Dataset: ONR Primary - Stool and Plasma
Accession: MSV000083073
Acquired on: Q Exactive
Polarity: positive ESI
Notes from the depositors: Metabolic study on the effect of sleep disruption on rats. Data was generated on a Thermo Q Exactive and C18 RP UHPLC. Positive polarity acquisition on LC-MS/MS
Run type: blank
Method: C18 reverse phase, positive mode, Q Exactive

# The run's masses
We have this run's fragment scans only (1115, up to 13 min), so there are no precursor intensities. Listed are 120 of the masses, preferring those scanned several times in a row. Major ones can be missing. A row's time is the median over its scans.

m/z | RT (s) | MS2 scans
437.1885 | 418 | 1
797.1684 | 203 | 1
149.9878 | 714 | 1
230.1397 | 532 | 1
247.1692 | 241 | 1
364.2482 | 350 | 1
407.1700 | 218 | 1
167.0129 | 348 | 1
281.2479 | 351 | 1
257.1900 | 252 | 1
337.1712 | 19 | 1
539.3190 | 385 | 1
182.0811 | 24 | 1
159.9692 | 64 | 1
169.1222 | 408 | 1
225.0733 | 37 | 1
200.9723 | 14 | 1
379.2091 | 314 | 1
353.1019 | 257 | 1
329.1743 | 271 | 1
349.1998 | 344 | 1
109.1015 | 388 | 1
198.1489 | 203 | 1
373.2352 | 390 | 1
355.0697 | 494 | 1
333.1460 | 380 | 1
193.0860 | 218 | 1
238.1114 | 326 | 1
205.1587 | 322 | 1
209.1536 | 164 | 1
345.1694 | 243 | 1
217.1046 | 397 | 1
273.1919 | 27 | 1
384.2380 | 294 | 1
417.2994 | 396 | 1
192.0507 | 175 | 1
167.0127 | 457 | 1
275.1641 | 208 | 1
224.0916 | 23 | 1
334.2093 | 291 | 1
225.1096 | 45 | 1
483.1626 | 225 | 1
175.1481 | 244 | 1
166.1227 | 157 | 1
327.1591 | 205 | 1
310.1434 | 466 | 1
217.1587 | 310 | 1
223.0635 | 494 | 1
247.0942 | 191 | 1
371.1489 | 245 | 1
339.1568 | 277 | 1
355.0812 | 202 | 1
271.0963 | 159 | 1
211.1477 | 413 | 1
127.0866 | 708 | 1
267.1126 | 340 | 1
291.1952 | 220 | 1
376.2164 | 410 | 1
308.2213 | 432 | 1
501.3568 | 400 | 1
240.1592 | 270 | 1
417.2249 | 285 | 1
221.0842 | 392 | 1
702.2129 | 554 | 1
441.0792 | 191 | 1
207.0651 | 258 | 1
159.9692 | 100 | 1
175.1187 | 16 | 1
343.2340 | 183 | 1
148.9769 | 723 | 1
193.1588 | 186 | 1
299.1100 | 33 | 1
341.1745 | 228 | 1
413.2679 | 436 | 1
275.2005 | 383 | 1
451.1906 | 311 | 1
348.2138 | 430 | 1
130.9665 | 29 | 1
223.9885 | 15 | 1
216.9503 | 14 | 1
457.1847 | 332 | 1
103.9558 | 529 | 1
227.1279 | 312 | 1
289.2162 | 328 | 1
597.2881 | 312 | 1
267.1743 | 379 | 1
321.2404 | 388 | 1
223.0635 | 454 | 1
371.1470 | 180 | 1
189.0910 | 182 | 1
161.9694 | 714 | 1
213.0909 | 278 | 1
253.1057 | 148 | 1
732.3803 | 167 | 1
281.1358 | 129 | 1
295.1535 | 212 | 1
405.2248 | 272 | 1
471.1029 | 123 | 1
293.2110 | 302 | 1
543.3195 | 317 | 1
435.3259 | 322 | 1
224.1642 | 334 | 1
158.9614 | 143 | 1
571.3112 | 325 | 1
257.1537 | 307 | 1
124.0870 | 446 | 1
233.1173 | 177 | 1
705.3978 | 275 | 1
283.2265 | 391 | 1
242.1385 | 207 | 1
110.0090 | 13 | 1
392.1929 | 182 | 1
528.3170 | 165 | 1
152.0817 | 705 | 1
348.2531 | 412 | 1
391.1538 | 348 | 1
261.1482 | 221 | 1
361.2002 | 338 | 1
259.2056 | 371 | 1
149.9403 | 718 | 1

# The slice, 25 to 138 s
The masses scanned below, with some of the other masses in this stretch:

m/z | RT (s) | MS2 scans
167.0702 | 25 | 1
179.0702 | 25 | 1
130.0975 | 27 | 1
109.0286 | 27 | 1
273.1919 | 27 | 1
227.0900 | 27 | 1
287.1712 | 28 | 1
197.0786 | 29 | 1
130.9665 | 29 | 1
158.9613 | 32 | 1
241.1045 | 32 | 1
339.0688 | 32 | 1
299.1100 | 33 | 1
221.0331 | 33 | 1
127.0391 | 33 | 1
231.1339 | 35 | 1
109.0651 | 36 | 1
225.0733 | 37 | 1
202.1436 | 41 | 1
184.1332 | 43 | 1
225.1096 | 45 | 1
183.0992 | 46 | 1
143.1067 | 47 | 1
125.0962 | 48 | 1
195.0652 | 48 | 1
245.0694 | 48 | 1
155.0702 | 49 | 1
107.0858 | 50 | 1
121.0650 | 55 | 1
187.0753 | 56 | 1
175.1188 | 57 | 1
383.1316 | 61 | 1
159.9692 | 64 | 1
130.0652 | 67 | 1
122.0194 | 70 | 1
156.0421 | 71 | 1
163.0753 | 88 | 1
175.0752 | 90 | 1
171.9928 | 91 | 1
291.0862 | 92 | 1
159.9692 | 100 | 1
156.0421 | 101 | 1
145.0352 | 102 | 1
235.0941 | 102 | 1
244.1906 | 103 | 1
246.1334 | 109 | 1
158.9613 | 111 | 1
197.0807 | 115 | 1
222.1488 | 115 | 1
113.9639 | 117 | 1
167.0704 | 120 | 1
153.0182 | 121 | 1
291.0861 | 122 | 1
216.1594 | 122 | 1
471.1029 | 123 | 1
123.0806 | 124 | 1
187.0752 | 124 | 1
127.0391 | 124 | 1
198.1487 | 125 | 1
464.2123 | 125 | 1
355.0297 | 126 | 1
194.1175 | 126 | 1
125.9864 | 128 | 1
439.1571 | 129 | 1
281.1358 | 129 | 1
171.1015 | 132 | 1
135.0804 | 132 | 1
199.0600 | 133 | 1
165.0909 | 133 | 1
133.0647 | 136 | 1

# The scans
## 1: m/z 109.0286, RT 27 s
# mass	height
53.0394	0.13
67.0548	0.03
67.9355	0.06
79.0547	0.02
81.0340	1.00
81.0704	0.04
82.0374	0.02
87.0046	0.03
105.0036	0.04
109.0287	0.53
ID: Composition C6H5O2+; not identified further. Estimated probability 1.00.
Chance of each structure: 27% 1,4-benzoquinone, O=C1C=CC(=O)C=C1 as [M+H]+; 10% 5-Hydroxymethyl-2-furancarboxaldehyde, O=Cc1ccc(CO)o1 as [M+H-H2O]+; 6% 1,2-Benzoquinone, O=C1C=CC=CC1=O as [M+H]+; 57% other
Fragment ions: 53.0394 = C4H5+ loss of C2O2; 81.0340 = C5H5O+ loss of CO; 109.0287 = C6H5O2+ (precursor)

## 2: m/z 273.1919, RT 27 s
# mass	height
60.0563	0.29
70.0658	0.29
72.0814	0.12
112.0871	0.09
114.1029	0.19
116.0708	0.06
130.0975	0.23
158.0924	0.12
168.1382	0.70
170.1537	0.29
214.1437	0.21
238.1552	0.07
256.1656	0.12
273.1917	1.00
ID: Ion C12H25N4O3+, likely [M+H]+ of C12H24N4O3; structure open. Estimated probability 0.97. Likely class: Carboxylic acids and derivatives.
Fragment ions: 70.0658 = C4H8N+; 72.0814 = C4H10N+; 112.0871 = C5H10N3+; 114.1029 = C5H12N3+; 116.0708 = C5H10NO2+; 130.0975 = C5H12N3O+; 158.0924 = C6H12N3O2+; 168.1382 = C10H18NO+; 170.1537 = C10H20NO+; 214.1437 = C11H20NO3+ loss of CH5N3; 238.1552 = C12H20N3O2+ loss of H2O + NH3; 256.1656 = C12H22N3O3+ loss of NH3; 273.1917 = C12H25N4O3+ (precursor)

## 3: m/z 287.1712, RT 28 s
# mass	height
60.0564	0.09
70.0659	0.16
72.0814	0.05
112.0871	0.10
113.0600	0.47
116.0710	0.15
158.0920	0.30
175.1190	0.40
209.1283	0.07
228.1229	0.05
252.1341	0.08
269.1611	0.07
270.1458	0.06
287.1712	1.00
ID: Ion C12H23N4O4+, likely [M+H]+ of C12H22N4O4; structure open. Estimated probability 0.96. Likely class: Carboxylic acids and derivatives.
Chance of each structure for C12H22N4O4 [M+H]+: 13% CC(=O)CCCC(=O)NC(CCCNC(=N)N)C(=O)O (in silico); 3% CCC(=O)CCC(=O)NC(CCCNC(=N)N)C(=O)O (in silico); 84% other
Fragment ions: 70.0659 = C4H8N+; 72.0814 = C4H10N+; 112.0871 = C5H10N3+; 113.0600 = C6H9O2+; 116.0710 = C5H10NO2+; 158.0920 = C6H12N3O2+; 175.1190 = C6H15N4O2+; 209.1283 = C11H17N2O2+ loss of CH6N2O2; 228.1229 = C11H18NO4+ loss of CH5N3; 252.1341 = C12H18N3O3+ loss of H2O + NH3; 269.1611 = C12H21N4O3+ loss of H2O; 270.1458 = C12H20N3O4+ loss of NH3; 287.1712 = C12H23N4O4+ (precursor)

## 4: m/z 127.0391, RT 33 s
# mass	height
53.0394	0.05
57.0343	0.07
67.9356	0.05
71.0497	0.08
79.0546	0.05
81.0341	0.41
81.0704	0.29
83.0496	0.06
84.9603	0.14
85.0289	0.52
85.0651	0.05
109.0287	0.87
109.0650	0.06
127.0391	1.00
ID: Composition C6H7O3+; not identified further. Estimated probability 1.00.
Fragment ions: 53.0394 = C4H5+ loss of C2H2O3; 57.0343 = C3H5O+ loss of C3H2O2; 71.0497 = C4H7O+ loss of C2O2; 81.0341 = C5H5O+ loss of CH2O2; 83.0496 = C5H7O+ loss of CO2; 85.0289 = C4H5O2+ loss of C2H2O; 109.0287 = C6H5O2+ loss of H2O; 127.0391 = C6H7O3+ (precursor)

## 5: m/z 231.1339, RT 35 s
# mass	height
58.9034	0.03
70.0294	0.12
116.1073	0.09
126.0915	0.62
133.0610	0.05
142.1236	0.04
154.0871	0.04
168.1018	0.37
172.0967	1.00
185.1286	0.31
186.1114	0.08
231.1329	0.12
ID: Ion C10H19N2O4+, likely [M+H]+ of C10H18N2O4; structure open. Estimated probability 0.95. Likely class: Carboxylic acids and derivatives.
Fragment ions: 70.0294 = C3H4NO+; 116.1073 = C6H14NO+; 126.0915 = C7H12NO+; 133.0610 = C4H9N2O3+ loss of C6H10O; 142.1236 = C8H16NO+ loss of C2H3NO3; 168.1018 = C9H14NO2+ loss of CH5NO2; 172.0967 = C8H14NO3+ loss of C2H5NO; 185.1286 = C9H17N2O2+ loss of CH2O2; 231.1329 = C10H19N2O4+ (precursor)

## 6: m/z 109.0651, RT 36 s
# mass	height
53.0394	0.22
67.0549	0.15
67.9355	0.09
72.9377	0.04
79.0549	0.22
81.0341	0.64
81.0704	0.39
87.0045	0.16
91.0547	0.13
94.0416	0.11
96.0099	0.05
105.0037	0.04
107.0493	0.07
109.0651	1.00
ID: Ion C7H9O+, likely [M+H]+ of C7H8O; structure open. Estimated probability 0.94.
Chance of each structure for C7H8O [M+H]+: 6% 2-Allylfuran, C=CCc1ccco1; 4% 3-prop-2-enylfuran, C=CCc1ccoc1; 90% other
Fragment ions: 53.0394 = C4H5+ loss of C3H4O; 67.0549 = C5H7+ loss of C2H2O; 79.0549 = C6H7+ loss of CH2O; 81.0341 = C5H5O+ loss of C2H4; 81.0704 = C6H9+ loss of CO; 91.0547 = C7H7+ loss of H2O; 94.0416 = C6H6O+•; 109.0651 = C7H9O+ (precursor)

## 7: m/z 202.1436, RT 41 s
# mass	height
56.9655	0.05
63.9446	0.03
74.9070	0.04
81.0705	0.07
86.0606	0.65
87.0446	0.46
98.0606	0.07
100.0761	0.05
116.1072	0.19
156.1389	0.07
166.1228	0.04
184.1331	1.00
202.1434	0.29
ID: Ion C10H20NO3+, likely [M+H]+ of C10H19NO3; structure open. Estimated probability 0.90.
Fragment ions: 81.0705 = C6H9+; 86.0606 = C4H8NO+; 87.0446 = C4H7O2+; 98.0606 = C5H8NO+; 100.0761 = C5H10NO+; 116.1072 = C6H14NO+ loss of C4H6O2; 156.1389 = C9H18NO+ loss of CH2O2; 166.1228 = C10H16NO+ loss of 2 H2O; 184.1331 = C10H18NO2+ loss of H2O; 202.1434 = C10H20NO3+ (precursor)

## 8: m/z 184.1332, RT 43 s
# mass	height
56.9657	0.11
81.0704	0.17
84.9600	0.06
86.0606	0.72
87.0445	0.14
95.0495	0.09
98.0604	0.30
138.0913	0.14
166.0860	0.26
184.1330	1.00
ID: Appears at about the same time as scan 7, and the two masses fit one molecule, C10H19NO3, as [M+H]+ there and [M+H-H2O]+ here. That would make the ion C10H18NO2+.
Chance of each structure: 7% GABA-C6:0, CCCCCC(=O)NCCCC(=O)O as [M+H-H2O]+ (in silico); 6% 4-(hex-5-ynylamino)butanoic acid, C#CCCCCNCCCC(=O)O as [M+H]+; 5% 4-[[1-(hydroxymethyl)cyclopentyl]amino]butanoic acid, O=C(O)CCCNC1(CO)CCCC1 as [M+H-H2O]+; 82% other
Fragment ions: 81.0704 = C6H9+; 86.0606 = C4H8NO+ loss of C6H10O; 87.0445 = C4H7O2+ loss of C6H11N; 95.0495 = C6H7O+ loss of C4H11NO; 98.0604 = C5H8NO+ loss of C5H10O; 138.0913 = C8H12NO+ loss of C2H6O; 184.1330 = C10H18NO2+ (precursor)

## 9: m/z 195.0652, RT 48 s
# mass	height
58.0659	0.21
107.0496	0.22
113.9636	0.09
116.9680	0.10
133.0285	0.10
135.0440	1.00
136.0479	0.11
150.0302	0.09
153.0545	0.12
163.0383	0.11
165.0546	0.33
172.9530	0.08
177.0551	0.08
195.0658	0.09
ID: Ion C10H11O4+, likely [M+H]+ of C10H10O4; structure open. Estimated probability 0.95.
Fragment ions: 107.0496 = C7H7O+ loss of C3H4O3; 133.0285 = C8H5O2+ loss of C2H6O2; 135.0440 = C8H7O2+ loss of C2H4O2; 153.0545 = C8H9O3+ loss of C2H2O; 165.0546 = C9H9O3+ loss of CH2O; 177.0551 = C10H9O3+ loss of H2O; 195.0658 = C10H11O4+ (precursor)

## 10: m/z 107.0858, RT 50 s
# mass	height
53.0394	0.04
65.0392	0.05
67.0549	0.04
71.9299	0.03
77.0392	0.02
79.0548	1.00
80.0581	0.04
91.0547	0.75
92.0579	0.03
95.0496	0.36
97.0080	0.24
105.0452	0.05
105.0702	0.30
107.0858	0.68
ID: Composition C8H11+; not identified further. Estimated probability 1.00.
Chance of each structure for C8H12O [M+H-H2O]+: 7% 2,5-dimethylcyclohexa-2,4-dien-1-ol, CC1=CC=C(C)C(O)C1; 6% 1,5-dimethylcyclohexa-2,4-dien-1-ol, CC1=CC=CC(C)(O)C1; 5% 1,4-dimethylcyclohexa-2,4-dien-1-ol, CC1=CCC(C)(O)C=C1; 82% other
Fragment ions: 53.0394 = C4H5+ loss of C4H6; 65.0392 = C5H5+ loss of C3H6; 79.0548 = C6H7+ loss of C2H4; 91.0547 = C7H7+ loss of CH4; 107.0858 = C8H11+ (precursor)

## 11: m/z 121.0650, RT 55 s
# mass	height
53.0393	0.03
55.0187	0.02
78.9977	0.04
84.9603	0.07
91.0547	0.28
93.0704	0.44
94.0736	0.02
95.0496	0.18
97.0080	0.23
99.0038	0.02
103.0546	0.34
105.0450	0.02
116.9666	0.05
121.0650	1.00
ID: Composition C8H9O+; not identified further. Estimated probability 1.00.
Fragment ions: 53.0393 = C4H5+ loss of C4H4O; 55.0187 = C3H3O+ loss of C5H6; 91.0547 = C7H7+ loss of CH2O; 93.0704 = C7H9+ loss of CO; 95.0496 = C6H7O+ loss of C2H2; 103.0546 = C8H7+ loss of H2O; 121.0650 = C8H9O+ (precursor)

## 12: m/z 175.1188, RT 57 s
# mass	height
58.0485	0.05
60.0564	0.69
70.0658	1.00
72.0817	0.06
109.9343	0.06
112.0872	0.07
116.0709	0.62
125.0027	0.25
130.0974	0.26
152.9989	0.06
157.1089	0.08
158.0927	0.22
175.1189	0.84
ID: Level 2: Arginine | C6H14N4O2 | [M+H]+ | N=C(N)NCCCC(N)C(=O)O. Compound class: Organic acids and derivatives > Carboxylic acids and derivatives.
Fragment ions: 70.0658 = C4H8N+; 72.0817 = C4H10N+; 112.0872 = C5H10N3+ loss of CH5NO2; 116.0709 = C5H10NO2+ loss of CH5N3; 130.0974 = C5H12N3O+ loss of CH3NO; 157.1089 = C6H13N4O+ loss of H2O; 158.0927 = C6H12N3O2+ loss of NH3; 175.1189 = C6H15N4O2+ (precursor)

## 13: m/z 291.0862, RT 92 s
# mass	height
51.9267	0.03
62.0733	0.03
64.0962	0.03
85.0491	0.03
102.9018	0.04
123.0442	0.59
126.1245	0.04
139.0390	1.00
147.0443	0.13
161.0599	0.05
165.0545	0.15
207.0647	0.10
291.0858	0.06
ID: epicatechin, C15H14O6, [M+H]+, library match (level 2). SMILES Oc1cc(O)c2c(c1)OC(c1ccc(O)c(O)c1)C(O)C2 Alternative with the same formula: 3`,4,4`,5,7-Pentahydroxyflavan (Oc1cc(O)c2c(c1)OC(c1ccc(O)c(O)c1)CC2O).
Fragment ions: 123.0442 = C7H7O2+; 139.0390 = C7H7O3+; 147.0443 = C9H7O2+; 161.0599 = C10H9O2+; 165.0545 = C9H9O3+; 291.0858 = C15H15O6+ (precursor)

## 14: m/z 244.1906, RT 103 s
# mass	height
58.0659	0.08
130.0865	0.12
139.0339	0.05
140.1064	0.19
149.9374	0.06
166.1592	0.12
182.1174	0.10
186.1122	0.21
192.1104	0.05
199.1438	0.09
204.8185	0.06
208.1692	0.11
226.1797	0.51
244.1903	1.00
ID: Composition C13H26NO3+; not identified further. Estimated probability 0.91.
Fragment ions: 58.0659 = C3H8N+; 130.0865 = C6H12NO2+; 140.1064 = C8H14NO+; 166.1592 = C11H20N+ loss of C2H6O3; 182.1174 = C10H16NO2+; 186.1122 = C9H16NO3+ loss of C4H10; 208.1692 = C13H22NO+ loss of 2 H2O; 226.1797 = C13H24NO2+ loss of H2O; 244.1903 = C13H26NO3+ (precursor)

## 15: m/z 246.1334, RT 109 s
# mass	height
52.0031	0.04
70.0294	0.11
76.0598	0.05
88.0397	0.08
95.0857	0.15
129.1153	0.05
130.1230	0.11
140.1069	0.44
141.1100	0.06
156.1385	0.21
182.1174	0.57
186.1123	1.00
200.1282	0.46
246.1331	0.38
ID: Ion C11H20NO5+, likely [M+H]+ of C11H19NO5; structure open. Estimated probability 0.99.
Fragment ions: 70.0294 = C3H4NO+; 88.0397 = C3H6NO2+; 95.0857 = C7H11+; 130.1230 = C7H16NO+; 140.1069 = C8H14NO+; 156.1385 = C9H18NO+ loss of C2H2O4; 182.1174 = C10H16NO2+ loss of CH2O2 + H2O; 186.1123 = C9H16NO3+ loss of C2H4O2; 200.1282 = C10H18NO3+ loss of CH2O2; 246.1331 = C11H20NO5+ (precursor)

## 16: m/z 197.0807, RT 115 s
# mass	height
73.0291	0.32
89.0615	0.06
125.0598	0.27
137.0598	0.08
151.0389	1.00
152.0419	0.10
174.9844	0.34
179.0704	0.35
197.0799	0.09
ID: Ion C10H13O4+, likely [M+H]+ of C10H12O4; structure open. Estimated probability 0.94. Likely class: Organooxygen compounds.
Chance of each structure for C10H12O4 [M+H]+: 19% beta-Hydroxypropiovanillone, COc1cc(C(=O)CCO)ccc1O; 81% other
Fragment ions: 73.0291 = C3H5O2+; 125.0598 = C7H9O2+ loss of C3H4O2; 137.0598 = C8H9O2+ loss of C2H4O2; 151.0389 = C8H7O3+ loss of C2H6O; 179.0704 = C10H11O3+ loss of H2O; 197.0799 = C10H13O4+ (precursor)

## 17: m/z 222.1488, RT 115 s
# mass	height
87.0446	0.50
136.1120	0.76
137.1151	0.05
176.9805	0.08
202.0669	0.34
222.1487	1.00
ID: Composition C13H20NO2+; not identified further. Estimated probability 0.98.
Fragment ions: 87.0446 = C4H7O2+; 136.1120 = C9H14N+ loss of C4H6O2; 222.1487 = C13H20NO2+ (precursor)

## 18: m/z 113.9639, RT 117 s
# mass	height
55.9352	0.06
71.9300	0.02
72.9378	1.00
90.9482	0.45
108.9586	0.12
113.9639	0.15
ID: Likely inorganic or metal-containing ion. Estimated probability 0.80.

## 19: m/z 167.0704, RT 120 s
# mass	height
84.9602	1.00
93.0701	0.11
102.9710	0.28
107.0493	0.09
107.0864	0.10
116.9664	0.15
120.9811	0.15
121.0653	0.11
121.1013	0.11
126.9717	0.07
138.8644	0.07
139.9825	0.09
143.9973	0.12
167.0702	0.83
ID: Ion C9H11O3+, likely [M+H]+ of C9H10O3; structure open. Some main peaks are unassigned, so the spectrum may be mixed.

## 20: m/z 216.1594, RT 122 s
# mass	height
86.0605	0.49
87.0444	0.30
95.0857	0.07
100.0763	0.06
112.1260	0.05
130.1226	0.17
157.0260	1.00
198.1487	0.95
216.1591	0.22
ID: Ion C11H22NO3+, likely [M+H]+ of C11H21NO3; structure open. Estimated probability 0.89. Likely class: Carboxylic acids and derivatives.
Fragment ions: 86.0605 = C4H8NO+; 87.0444 = C4H7O2+; 95.0857 = C7H11+; 100.0763 = C5H10NO+; 130.1226 = C7H16NO+ loss of C4H6O2; 198.1487 = C11H20NO2+ loss of H2O; 216.1591 = C11H22NO3+ (precursor)

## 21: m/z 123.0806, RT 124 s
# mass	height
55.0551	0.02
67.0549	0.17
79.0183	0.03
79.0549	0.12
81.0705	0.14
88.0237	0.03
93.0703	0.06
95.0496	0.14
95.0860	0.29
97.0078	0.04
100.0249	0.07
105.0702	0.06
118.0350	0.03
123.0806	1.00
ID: Composition C8H11O+; not identified further. Estimated probability 1.00.
Fragment ions: 55.0551 = C4H7+ loss of C4H4O; 67.0549 = C5H7+ loss of C3H4O; 79.0183 = C5H3O+ loss of C3H8; 79.0549 = C6H7+ loss of C2H4O; 81.0705 = C6H9+ loss of C2H2O; 93.0703 = C7H9+ loss of CH2O; 95.0496 = C6H7O+ loss of C2H4; 95.0860 = C7H11+ loss of CO; 105.0702 = C8H9+ loss of H2O; 123.0806 = C8H11O+ (precursor)

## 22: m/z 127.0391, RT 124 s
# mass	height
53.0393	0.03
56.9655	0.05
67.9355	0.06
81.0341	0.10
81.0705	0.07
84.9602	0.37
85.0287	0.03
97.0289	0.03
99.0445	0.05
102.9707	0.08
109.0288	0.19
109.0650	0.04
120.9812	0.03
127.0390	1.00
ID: Composition C6H7O3+; not identified further.

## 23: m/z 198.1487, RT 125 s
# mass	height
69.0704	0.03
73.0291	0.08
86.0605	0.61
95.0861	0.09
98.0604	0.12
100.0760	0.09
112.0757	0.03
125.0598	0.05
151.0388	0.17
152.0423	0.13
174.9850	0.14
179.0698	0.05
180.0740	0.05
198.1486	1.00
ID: Composition C11H20NO2+; not identified further. Estimated probability 0.95.
Chance of each structure for C11H21NO3 [M+H-H2O]+: 12% GABA-C7:0, CCCCCCC(=O)NCCCC(=O)O (in silico); 88% other
Fragment ions: 69.0704 = C5H9+; 73.0291 = C3H5O2+; 86.0605 = C4H8NO+; 95.0861 = C7H11+; 98.0604 = C5H8NO+; 100.0760 = C5H10NO+ loss of C6H10O; 112.0757 = C6H10NO+ loss of C5H10O; 125.0598 = C7H9O2+ loss of C4H11N; 198.1486 = C11H20NO2+ (precursor)

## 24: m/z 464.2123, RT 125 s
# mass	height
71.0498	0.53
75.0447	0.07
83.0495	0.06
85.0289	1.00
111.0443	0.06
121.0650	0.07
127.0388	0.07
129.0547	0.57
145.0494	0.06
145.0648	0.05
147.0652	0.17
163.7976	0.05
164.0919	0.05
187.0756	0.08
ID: Ion C20H34NO11+, likely [M+NH4]+ of C20H30O11; structure open. Estimated probability 0.99. Likely class: Organooxygen compounds.
Chance of each structure for C20H30O11 [M+NH4]+: 8% crosatoside B, CC1OC(OC2C(OCCc3ccc(O)cc3)OC(CO)C(O)C2O)C(O)C(O)C1O; 7% CC1OC(OCC2OC(Oc3ccc(CCO)cc3)C(O)C(O)C2O)C(O)C(O)C1O; 5% CC1OC(OCC2OC(OCCc3ccc(O)cc3)C(O)C(O)C2O)C(O)C(O)C1O; 80% other
Fragment ions: 71.0498 = C4H7O+; 75.0447 = C3H7O2+; 83.0495 = C5H7O+; 85.0289 = C4H5O2+; 111.0443 = C6H7O2+; 121.0650 = C8H9O+; 127.0388 = C6H7O3+; 129.0547 = C6H9O3+; 145.0494 = C6H9O4+; 145.0648 = C10H9O+; 147.0652 = C6H11O4+; 164.0919 = C6H14NO4+; 187.0756 = C12H11O2+

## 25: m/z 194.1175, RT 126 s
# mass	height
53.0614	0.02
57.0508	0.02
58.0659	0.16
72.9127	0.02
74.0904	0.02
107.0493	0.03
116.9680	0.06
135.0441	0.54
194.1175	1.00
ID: Tentatively (4-carboxyphenyl)methyl-trimethylazanium, C[N+](C)(C)Cc1ccc(C(=O)O)cc1 (C11H16NO2, [M]+). Estimated probability 0.57.
Chance of each structure for C11H16NO2 [M]+: 57% (4-carboxyphenyl)methyl-trimethylazanium, C[N+](C)(C)Cc1ccc(C(=O)O)cc1; 6% (3-carboxyphenyl)methyl-trimethylazanium, C[N+](C)(C)Cc1cccc(C(=O)O)c1; 37% other
Fragment ions: 58.0659 = C3H8N+; 107.0493 = C7H7O+ loss of C4H9NO; 135.0441 = C8H7O2+ loss of C3H9N; 194.1175 = C11H16NO2+ (precursor)

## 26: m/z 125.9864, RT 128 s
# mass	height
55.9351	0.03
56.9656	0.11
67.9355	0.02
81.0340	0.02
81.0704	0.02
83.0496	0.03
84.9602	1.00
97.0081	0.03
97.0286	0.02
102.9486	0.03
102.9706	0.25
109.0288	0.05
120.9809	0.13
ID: Probably not a sample metabolite as such: calcium adduct ion, CaC3H4NO2+. Estimated probability 0.65.

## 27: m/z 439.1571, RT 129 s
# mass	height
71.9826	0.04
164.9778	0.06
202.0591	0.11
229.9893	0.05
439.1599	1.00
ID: Composition C19H28NaO10+; not identified further. A better scan would help confirm this.

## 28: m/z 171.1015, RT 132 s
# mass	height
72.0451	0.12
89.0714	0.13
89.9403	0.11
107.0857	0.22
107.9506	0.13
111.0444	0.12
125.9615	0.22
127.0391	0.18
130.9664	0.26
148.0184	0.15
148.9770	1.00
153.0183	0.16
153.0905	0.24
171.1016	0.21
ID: Ion formula probably C9H15O3+. Some main peaks are unassigned, so the spectrum may be mixed.

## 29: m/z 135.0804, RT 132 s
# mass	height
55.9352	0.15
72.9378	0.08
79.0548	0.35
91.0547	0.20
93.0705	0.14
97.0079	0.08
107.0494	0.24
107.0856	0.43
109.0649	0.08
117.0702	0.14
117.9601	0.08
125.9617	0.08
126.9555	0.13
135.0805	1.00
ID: Composition C9H11O+; not identified further. Estimated probability 1.00.
Chance of each structure for C9H12O2 [M+H-H2O]+: 5% 3a-hydroxy-5,6,7,7a-tetrahydro-4H-inden-1-one, O=C1C=CC2(O)CCCCC12; 3% 7-hydroxy-3a,4,5,6,7,7a-hexahydroinden-1-one, O=C1C=CC2CCCC(O)C12; 3% 3-(cyclohexen-1-yl)prop-2-enoic acid, O=C(O)C=CC1=CCCCC1; 89% other
Fragment ions: 79.0548 = C6H7+ loss of C3H4O; 91.0547 = C7H7+ loss of C2H4O; 93.0705 = C7H9+ loss of C2H2O; 107.0494 = C7H7O+ loss of C2H4; 107.0856 = C8H11+ loss of CO; 109.0649 = C7H9O+ loss of C2H2; 117.0702 = C9H9+ loss of H2O; 135.0805 = C9H11O+ (precursor)

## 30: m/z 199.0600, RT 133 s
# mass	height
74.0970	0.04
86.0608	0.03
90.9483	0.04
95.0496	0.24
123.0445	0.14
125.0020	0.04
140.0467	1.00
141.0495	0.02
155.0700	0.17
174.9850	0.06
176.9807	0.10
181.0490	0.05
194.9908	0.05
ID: Likely Syringic acid, COc1cc(C(=O)O)cc(OC)c1O (C9H10O5, [M+H]+). Estimated probability 0.80. Likely class: Benzene and substituted derivatives.
Chance of each structure for C9H10O5 [M+H]+: 80% Syringic acid, COc1cc(C(=O)O)cc(OC)c1O; 20% other
Fragment ions: 95.0496 = C6H7O+; 123.0445 = C7H7O2+ loss of C2H4O3; 140.0467 = C7H8O3+•; 155.0700 = C8H11O3+ loss of CO2; 181.0490 = C9H9O4+ loss of H2O

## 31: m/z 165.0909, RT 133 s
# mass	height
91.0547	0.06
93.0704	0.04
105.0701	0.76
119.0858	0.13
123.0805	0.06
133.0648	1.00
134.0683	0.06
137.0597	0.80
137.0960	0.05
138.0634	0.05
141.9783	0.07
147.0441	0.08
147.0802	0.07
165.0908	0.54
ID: [M+H]+ of C10H12O2; probably Isoeugenol, CC=Cc1ccc(O)c(OC)c1 or a near isomer. Estimated probability 0.74.
Chance of each structure: 35% Isoeugenol, CC=Cc1ccc(O)c(OC)c1 as [M+H]+; 9% 4-(1-hydroxypropyl)-2-methoxyphenol, CCC(O)c1ccc(O)c(OC)c1 as [M+H-H2O]+; 5% 4-[(2S)-2-hydroxypropyl]-2-methoxyphenol, COc1cc(CC(C)O)ccc1O as [M+H-H2O]+; 3% 2-methoxy-5-[(E)-prop-1-enyl]phenol, CC=Cc1ccc(OC)c(O)c1 as [M+H]+; 48% other
Fragment ions: 91.0547 = C7H7+ loss of C3H6O2; 105.0701 = C8H9+ loss of C2H4O2; 119.0858 = C9H11+ loss of CH2O2; 123.0805 = C8H11O+ loss of C2H2O; 133.0648 = C9H9O+ loss of CH4O; 137.0597 = C8H9O2+ loss of C2H4; 137.0960 = C9H13O+ loss of CO; 147.0802 = C10H11O+ loss of H2O; 165.0908 = C10H13O2+ (precursor)

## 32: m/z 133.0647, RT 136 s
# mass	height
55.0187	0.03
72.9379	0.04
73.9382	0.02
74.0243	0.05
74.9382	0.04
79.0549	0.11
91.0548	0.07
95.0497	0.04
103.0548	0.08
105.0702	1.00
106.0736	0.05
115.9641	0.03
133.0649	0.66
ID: Composition C9H9O+; not identified further. Possibly formed in the source. Estimated probability 1.00.
Fragment ions: 79.0549 = C6H7+ loss of C3H2O; 91.0548 = C7H7+ loss of C2H2O; 103.0548 = C8H7+ loss of CH2O; 105.0702 = C8H9+ loss of CO; 133.0649 = C9H9O+ (precursor)

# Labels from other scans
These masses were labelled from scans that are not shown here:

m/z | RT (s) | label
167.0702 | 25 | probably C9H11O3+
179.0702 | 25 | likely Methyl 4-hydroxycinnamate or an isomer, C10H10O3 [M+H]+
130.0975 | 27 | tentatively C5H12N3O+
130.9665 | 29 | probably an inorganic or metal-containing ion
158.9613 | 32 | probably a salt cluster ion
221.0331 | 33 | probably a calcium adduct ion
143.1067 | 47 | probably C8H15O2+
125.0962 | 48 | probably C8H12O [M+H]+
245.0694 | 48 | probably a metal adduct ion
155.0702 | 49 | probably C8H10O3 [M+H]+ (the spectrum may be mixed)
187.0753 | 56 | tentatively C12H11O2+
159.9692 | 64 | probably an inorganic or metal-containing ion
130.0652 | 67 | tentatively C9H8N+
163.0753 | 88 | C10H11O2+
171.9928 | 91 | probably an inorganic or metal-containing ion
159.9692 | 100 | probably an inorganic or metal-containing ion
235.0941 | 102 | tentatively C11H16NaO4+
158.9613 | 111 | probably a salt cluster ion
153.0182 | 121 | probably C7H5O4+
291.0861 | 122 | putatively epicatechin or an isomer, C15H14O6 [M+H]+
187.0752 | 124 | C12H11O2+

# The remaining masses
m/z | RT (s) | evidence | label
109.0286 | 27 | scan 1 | C6H5O2+
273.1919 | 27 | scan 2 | probably C12H24N4O3 [M+H]+
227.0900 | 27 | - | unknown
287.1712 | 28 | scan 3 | probably C12H22N4O4 [M+H]+
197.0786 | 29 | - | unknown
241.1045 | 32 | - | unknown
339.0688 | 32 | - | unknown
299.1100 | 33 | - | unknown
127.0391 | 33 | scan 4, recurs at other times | C6H7O3+ (perhaps background, or a peak's tail)
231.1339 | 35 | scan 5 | probably C10H18N2O4 [M+H]+
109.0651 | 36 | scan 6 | probably C7H8O [M+H]+
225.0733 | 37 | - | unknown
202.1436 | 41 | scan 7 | probably C10H19NO3 [M+H]+
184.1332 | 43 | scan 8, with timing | probably [M+H-H2O]+ of the molecule that gives 202.1436 (C10H19NO3)
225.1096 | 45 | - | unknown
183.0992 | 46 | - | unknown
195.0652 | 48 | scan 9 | probably C10H10O4 [M+H]+
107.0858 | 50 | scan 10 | C8H11+
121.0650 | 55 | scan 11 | C8H9O+
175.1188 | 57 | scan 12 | putatively Arginine, C6H14N4O2 [M+H]+
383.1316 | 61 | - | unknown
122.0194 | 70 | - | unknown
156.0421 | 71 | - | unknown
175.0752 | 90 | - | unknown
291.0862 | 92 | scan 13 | putatively epicatechin or an isomer, C15H14O6 [M+H]+
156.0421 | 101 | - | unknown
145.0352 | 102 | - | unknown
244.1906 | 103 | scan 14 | C13H26NO3+
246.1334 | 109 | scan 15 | probably C11H19NO5 [M+H]+
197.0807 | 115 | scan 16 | probably C10H12O4 [M+H]+
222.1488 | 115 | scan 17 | C13H20NO2+
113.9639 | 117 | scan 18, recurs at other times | probably an inorganic or metal-containing ion (perhaps background, or a peak's tail)
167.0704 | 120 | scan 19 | probably C9H10O3 [M+H]+ (the spectrum may be mixed)
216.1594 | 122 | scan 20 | probably C11H21NO3 [M+H]+
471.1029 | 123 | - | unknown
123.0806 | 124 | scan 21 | C8H11O+
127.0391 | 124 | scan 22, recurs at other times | probably C6H7O3+ (perhaps background, or a peak's tail)
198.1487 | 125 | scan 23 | C11H20NO2+
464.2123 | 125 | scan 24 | probably C20H30O11 [M+NH4]+
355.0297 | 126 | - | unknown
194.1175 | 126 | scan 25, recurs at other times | tentatively (4-carboxyphenyl)methyl-trimethylazanium, C11H16NO2 [M]+, usually a lab contaminant (perhaps background, or a peak's tail)
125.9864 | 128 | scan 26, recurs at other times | probably a calcium adduct ion (perhaps background, or a peak's tail)
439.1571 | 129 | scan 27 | probably C19H28NaO10+
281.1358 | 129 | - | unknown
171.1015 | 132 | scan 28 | tentatively C9H15O3+ (the spectrum may be mixed)
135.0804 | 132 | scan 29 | C9H11O+
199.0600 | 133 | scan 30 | likely Syringic acid, C9H10O5 [M+H]+
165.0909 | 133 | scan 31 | likely Isoeugenol or an isomer, C10H12O2 [M+H]+
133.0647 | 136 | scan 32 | C9H9O+

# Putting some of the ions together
- At 41 s, 2 masses probably come from one molecule, C10H19NO3: 202.1436 [M+H]+ and 184.1332 [M+H-H2O]+.